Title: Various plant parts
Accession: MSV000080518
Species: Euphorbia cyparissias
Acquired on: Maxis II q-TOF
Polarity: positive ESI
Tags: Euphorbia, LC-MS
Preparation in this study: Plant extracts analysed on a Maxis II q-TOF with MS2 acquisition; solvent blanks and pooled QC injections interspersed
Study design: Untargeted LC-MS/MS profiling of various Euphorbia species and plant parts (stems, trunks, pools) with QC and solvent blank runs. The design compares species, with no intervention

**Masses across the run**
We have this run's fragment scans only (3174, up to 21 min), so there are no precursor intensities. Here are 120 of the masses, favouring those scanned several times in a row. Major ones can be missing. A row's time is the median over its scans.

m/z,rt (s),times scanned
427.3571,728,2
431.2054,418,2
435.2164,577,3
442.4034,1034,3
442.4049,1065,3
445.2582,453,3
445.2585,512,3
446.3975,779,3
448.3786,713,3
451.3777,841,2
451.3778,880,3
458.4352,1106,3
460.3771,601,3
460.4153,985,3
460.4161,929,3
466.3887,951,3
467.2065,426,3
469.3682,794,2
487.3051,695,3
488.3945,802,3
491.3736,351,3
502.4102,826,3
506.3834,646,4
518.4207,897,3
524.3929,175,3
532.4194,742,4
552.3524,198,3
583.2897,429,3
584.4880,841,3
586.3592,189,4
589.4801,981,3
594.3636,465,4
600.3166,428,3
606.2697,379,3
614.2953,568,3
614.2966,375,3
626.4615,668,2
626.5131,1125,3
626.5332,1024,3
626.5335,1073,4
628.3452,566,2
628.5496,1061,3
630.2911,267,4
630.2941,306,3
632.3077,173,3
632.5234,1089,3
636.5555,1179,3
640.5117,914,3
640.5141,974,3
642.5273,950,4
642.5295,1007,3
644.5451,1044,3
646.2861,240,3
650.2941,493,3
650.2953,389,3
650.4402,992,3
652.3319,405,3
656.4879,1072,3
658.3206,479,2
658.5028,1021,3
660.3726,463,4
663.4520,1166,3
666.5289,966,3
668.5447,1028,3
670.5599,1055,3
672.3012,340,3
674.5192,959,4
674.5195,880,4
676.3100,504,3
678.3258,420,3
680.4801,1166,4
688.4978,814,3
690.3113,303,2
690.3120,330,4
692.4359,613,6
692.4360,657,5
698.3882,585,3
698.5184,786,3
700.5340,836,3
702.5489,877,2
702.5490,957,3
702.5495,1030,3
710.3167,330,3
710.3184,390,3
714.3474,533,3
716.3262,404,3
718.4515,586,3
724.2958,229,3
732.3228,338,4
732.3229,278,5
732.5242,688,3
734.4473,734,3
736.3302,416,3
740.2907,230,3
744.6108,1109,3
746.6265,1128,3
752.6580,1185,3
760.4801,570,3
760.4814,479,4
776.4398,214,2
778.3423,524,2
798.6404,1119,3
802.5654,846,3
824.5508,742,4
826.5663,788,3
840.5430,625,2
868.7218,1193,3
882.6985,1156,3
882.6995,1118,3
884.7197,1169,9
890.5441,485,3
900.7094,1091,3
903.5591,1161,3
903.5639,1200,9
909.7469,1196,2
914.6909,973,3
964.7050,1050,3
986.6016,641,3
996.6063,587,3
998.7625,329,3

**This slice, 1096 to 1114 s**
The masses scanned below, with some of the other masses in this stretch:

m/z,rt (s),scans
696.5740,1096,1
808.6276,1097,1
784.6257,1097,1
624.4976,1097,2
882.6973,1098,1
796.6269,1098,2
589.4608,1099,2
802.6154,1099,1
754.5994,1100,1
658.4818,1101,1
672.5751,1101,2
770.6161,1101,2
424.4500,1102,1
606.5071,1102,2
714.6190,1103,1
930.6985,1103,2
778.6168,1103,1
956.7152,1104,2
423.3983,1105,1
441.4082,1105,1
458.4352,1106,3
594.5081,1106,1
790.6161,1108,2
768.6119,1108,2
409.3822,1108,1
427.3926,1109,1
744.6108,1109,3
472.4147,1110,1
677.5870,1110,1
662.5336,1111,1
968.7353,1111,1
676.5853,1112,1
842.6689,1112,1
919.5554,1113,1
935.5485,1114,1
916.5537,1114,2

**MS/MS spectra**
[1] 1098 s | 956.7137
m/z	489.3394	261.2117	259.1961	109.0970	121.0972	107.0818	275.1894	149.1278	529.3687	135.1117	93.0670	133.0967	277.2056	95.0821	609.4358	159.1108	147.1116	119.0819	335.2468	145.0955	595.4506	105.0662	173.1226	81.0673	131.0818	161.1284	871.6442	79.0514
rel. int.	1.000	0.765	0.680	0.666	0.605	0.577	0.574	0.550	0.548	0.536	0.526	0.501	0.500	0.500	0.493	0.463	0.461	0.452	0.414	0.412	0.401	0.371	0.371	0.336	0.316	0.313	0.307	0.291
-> Fragments with one fitting formula: 145.0955 C6H13N2O2+.

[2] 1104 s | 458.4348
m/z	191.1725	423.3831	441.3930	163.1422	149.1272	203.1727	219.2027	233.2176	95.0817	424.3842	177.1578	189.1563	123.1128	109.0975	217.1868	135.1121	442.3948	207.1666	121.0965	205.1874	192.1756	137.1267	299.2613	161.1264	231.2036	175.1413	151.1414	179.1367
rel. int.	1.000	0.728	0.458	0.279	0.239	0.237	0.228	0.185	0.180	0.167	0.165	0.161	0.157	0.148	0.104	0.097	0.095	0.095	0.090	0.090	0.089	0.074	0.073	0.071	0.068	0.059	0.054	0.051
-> Best ion formula, uncertain: C31H56NO+. Some main peaks are unassigned, so the spectrum may be mixed.

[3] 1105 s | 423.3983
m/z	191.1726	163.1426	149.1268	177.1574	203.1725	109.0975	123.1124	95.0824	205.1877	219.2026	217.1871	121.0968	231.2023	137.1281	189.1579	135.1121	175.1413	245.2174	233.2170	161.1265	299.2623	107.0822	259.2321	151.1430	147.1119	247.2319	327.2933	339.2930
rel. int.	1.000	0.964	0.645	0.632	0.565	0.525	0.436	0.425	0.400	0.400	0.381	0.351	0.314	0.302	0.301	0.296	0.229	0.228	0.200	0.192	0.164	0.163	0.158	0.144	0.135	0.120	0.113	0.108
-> Best ion formula, uncertain: C31H51+. Some main peaks are unassigned, so the spectrum may be mixed.

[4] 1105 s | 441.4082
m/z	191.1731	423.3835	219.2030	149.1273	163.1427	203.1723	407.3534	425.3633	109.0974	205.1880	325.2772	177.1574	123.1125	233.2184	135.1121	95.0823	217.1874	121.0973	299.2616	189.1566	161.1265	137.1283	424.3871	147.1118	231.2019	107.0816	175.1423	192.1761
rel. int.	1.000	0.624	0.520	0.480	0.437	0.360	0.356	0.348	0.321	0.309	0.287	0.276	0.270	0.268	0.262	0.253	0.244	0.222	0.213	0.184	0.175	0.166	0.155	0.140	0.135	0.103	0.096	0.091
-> Best ion formula, uncertain: C31H53O+. Some main peaks are unassigned, so the spectrum may be mixed.

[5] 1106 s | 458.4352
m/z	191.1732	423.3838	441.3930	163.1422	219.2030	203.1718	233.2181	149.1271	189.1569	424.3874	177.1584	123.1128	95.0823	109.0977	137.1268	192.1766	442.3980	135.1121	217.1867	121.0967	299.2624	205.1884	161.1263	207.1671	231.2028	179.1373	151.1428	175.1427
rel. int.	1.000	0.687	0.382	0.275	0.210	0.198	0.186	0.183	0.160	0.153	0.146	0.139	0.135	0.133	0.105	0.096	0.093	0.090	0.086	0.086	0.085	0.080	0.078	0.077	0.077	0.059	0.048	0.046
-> Best ion formula, uncertain: C31H56NO+. Some main peaks are unassigned, so the spectrum may be mixed.

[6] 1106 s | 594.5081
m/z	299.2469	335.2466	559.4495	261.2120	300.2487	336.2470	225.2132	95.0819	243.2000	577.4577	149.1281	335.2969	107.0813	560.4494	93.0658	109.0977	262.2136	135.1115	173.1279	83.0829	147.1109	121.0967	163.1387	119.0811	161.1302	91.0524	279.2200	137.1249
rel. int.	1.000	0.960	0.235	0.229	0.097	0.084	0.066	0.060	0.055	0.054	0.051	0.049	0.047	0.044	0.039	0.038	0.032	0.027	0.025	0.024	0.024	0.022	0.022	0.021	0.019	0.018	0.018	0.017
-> Composition C36H68NO5+; not identified further. (p = 0.97). Class: Glycerolipids. A better scan would help confirm this.
Peak assignments:
  m/z 335.2969 C22H39O2+

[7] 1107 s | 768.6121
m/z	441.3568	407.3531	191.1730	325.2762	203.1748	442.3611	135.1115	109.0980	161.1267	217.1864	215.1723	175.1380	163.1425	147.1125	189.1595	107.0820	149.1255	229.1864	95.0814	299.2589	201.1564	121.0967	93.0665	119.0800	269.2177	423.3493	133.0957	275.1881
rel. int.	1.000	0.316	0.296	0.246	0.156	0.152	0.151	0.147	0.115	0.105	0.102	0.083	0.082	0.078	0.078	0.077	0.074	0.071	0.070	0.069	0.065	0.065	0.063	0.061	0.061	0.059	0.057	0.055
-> Best ion formula, uncertain: C48H82NO6+. A better scan would help confirm this. (p = 0.86).
Peak assignments:
  m/z 299.2589 C18H35O3+
  m/z 407.3531 C26H47O3+
  m/z 441.3568 C26H49O5+

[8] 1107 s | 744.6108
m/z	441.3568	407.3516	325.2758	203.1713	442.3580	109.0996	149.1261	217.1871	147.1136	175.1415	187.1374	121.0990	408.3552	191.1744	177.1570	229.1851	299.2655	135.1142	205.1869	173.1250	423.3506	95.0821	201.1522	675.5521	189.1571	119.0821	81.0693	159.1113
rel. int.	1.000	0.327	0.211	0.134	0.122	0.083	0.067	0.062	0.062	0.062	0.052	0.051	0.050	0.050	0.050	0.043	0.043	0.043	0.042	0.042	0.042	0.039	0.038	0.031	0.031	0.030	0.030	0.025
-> Best ion formula, uncertain: C46H82NO6+. A better scan would help confirm this. (p = 0.86).
Peak assignments:
  m/z 109.0996 C8H13+
  m/z 407.3516 C26H47O3+
  m/z 441.3568 C26H49O5+

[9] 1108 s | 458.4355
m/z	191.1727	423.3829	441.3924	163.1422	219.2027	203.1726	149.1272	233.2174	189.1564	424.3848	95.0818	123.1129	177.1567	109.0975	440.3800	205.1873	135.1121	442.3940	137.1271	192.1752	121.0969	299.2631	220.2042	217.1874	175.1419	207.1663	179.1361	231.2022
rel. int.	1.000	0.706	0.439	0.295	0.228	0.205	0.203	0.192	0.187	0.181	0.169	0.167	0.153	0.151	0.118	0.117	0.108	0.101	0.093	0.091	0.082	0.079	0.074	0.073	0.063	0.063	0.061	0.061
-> Best ion formula, uncertain: C31H56NO+. Some main peaks are unassigned, so the spectrum may be mixed.

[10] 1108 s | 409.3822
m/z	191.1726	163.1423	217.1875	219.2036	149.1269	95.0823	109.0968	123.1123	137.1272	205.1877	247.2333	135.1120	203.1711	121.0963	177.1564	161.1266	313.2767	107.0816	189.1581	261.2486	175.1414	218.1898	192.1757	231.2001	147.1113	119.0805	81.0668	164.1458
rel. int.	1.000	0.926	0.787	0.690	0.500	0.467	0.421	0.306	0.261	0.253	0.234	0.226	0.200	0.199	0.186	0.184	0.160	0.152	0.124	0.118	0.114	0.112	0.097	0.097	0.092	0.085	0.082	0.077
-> Best ion formula, uncertain: C30H49+. A better scan would help confirm this. Some main peaks are unassigned, so the spectrum may be mixed.

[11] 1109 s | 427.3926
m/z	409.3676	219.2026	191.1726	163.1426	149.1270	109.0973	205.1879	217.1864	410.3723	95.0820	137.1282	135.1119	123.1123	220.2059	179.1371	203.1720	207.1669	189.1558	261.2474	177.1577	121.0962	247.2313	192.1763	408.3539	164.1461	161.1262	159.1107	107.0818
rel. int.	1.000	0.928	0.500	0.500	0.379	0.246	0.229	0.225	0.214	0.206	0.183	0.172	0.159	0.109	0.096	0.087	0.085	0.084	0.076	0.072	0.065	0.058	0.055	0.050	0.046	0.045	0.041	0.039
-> Composition C30H51O+; not identified further. Some main peaks are unassigned, so the spectrum may be mixed.

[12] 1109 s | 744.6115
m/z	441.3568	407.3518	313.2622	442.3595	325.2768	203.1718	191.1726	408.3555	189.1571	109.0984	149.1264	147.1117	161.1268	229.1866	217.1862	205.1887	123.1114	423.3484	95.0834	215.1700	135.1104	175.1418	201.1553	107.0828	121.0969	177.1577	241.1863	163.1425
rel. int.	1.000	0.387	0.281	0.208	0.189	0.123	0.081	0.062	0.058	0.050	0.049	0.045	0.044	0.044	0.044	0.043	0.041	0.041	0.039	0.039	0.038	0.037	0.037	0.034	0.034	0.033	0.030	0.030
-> Best ion formula, uncertain: C46H82NO6+. A better scan would help confirm this. (p = 0.85).
Peak assignments:
  m/z 407.3518 C26H47O3+
  m/z 423.3484 C26H47O4+
  m/z 441.3568 C26H49O5+

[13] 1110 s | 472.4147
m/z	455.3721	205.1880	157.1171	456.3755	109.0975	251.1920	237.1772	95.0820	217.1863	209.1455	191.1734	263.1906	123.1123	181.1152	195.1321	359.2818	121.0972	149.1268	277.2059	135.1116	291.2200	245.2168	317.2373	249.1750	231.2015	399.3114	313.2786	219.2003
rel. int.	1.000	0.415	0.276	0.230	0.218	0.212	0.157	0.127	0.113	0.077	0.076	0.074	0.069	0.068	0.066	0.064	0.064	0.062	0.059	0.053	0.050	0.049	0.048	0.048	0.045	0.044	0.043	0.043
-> Composition C31H54NO2+; not identified further. A better scan would help confirm this. Some main peaks are unassigned, so the spectrum may be mixed.

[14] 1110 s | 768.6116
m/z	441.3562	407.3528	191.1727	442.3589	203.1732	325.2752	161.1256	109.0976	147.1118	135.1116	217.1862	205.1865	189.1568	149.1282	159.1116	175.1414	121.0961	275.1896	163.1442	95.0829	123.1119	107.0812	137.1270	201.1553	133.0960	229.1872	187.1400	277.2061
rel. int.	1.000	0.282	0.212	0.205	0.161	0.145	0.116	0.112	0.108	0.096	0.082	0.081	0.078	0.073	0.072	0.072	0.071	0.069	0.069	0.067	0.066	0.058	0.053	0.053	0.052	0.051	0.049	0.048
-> Likely formula C48H78O6 ([M+NH4]+, ion C48H82NO6+). A better scan would help confirm this. (p = 0.79).
Peak assignments:
  m/z 325.2752 C20H37O3+
  m/z 407.3528 C26H47O3+
  m/z 441.3562 C26H49O5+

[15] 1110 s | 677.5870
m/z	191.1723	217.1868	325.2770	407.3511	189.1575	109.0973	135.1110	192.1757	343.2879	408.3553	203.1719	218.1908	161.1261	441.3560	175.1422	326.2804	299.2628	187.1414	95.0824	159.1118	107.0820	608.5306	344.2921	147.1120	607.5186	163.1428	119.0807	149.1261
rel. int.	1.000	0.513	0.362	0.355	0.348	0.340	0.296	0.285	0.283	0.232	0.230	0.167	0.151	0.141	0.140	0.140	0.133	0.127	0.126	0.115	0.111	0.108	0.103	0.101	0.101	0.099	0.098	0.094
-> Best ion formula, uncertain: C41H77N2O5+. This ion alone may not settle the call. (p = 0.53).
Peak assignments:
  m/z 107.0820 C3H11N2O2+
  m/z 119.0807 C4H11N2O2+
  m/z 135.1110 C5H15N2O2+
  m/z 147.1120 C6H15N2O2+
  m/z 159.1118 C7H15N2O2+
  m/z 163.1428 C7H19N2O2+
  m/z 175.1422 C8H19N2O2+
  m/z 189.1575 C9H21N2O2+
  m/z 441.3560 C26H49O5+
  m/z 607.5186 C40H67N2O2+
  m/z 608.5306 C37H70NO5+

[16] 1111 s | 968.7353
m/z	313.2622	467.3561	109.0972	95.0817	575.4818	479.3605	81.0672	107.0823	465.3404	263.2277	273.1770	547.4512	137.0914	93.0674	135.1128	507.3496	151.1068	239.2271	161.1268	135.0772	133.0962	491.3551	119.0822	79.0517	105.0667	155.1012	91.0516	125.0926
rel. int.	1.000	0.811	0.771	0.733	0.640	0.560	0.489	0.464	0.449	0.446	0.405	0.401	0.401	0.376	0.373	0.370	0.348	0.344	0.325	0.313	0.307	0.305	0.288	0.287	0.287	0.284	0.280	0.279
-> Best ion formula, uncertain: C55H102NO12+. A better scan would help confirm this. Some main peaks are unassigned, so the spectrum may be mixed.

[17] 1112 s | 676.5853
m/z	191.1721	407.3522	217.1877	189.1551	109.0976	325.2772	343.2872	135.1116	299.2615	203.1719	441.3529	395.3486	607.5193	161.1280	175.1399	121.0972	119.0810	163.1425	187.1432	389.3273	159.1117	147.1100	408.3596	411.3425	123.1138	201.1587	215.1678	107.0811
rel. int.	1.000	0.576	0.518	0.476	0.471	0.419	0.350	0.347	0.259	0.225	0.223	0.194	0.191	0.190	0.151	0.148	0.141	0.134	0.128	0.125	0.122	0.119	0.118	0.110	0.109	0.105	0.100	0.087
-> Composition C42H78NO5+; not identified further. A better scan would help confirm this. Some main peaks are unassigned, so the spectrum may be mixed.

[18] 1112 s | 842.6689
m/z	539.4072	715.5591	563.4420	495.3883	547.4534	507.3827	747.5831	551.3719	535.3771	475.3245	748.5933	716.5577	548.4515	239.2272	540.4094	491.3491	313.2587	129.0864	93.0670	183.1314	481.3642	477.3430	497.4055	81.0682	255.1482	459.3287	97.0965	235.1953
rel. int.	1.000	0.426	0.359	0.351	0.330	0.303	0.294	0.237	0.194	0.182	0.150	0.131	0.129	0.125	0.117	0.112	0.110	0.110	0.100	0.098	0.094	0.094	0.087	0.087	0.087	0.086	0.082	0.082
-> Best ion formula, uncertain: C48H92NO10+. A better scan would help confirm this. (p = 0.78).
Peak assignments:
  m/z 81.0682 C6H9+
  m/z 475.3245 C25H47O8+
  m/z 477.3430 C25H49O8+
  m/z 495.3883 C26H55O8+
  m/z 507.3827 C27H55O8+
  m/z 535.3771 C28H55O9+
  m/z 547.4534 C31H63O7+
  m/z 548.4515 C30H62NO7+
  m/z 551.3719 C28H55O10+
  m/z 716.5577 C40H78NO9+
  m/z 748.5933 C41H82NO10+

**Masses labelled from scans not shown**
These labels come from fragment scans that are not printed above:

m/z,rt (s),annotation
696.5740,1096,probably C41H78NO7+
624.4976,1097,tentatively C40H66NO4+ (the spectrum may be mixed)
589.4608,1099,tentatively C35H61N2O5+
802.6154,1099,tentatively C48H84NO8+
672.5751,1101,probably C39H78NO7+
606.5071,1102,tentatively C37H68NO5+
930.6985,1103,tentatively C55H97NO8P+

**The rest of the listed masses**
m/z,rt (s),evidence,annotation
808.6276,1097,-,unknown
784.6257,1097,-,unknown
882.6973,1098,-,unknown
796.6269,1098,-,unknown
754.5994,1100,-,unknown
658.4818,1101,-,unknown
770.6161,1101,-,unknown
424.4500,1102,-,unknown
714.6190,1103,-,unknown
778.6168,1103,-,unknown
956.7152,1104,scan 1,unknown
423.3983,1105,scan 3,tentatively C31H51+ (the spectrum may be mixed)
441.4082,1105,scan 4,tentatively C31H53O+ (the spectrum may be mixed)
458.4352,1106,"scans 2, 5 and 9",tentatively C31H56NO+ (the spectrum may be mixed)
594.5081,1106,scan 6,probably C36H68NO5+
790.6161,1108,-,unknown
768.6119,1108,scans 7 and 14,probably C48H78O6 [M+NH4]+
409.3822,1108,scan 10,tentatively C30H49+ (the spectrum may be mixed)
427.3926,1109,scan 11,probably C30H51O+ (the spectrum may be mixed)
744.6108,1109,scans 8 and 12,tentatively C46H82NO6+
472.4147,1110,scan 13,probably C31H54NO2+ (the spectrum may be mixed)
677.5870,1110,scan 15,tentatively C41H77N2O5+
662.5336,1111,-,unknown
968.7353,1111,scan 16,tentatively C55H102NO12+ (the spectrum may be mixed)
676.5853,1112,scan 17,probably C42H78NO5+ (the spectrum may be mixed)
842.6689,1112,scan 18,tentatively C48H92NO10+
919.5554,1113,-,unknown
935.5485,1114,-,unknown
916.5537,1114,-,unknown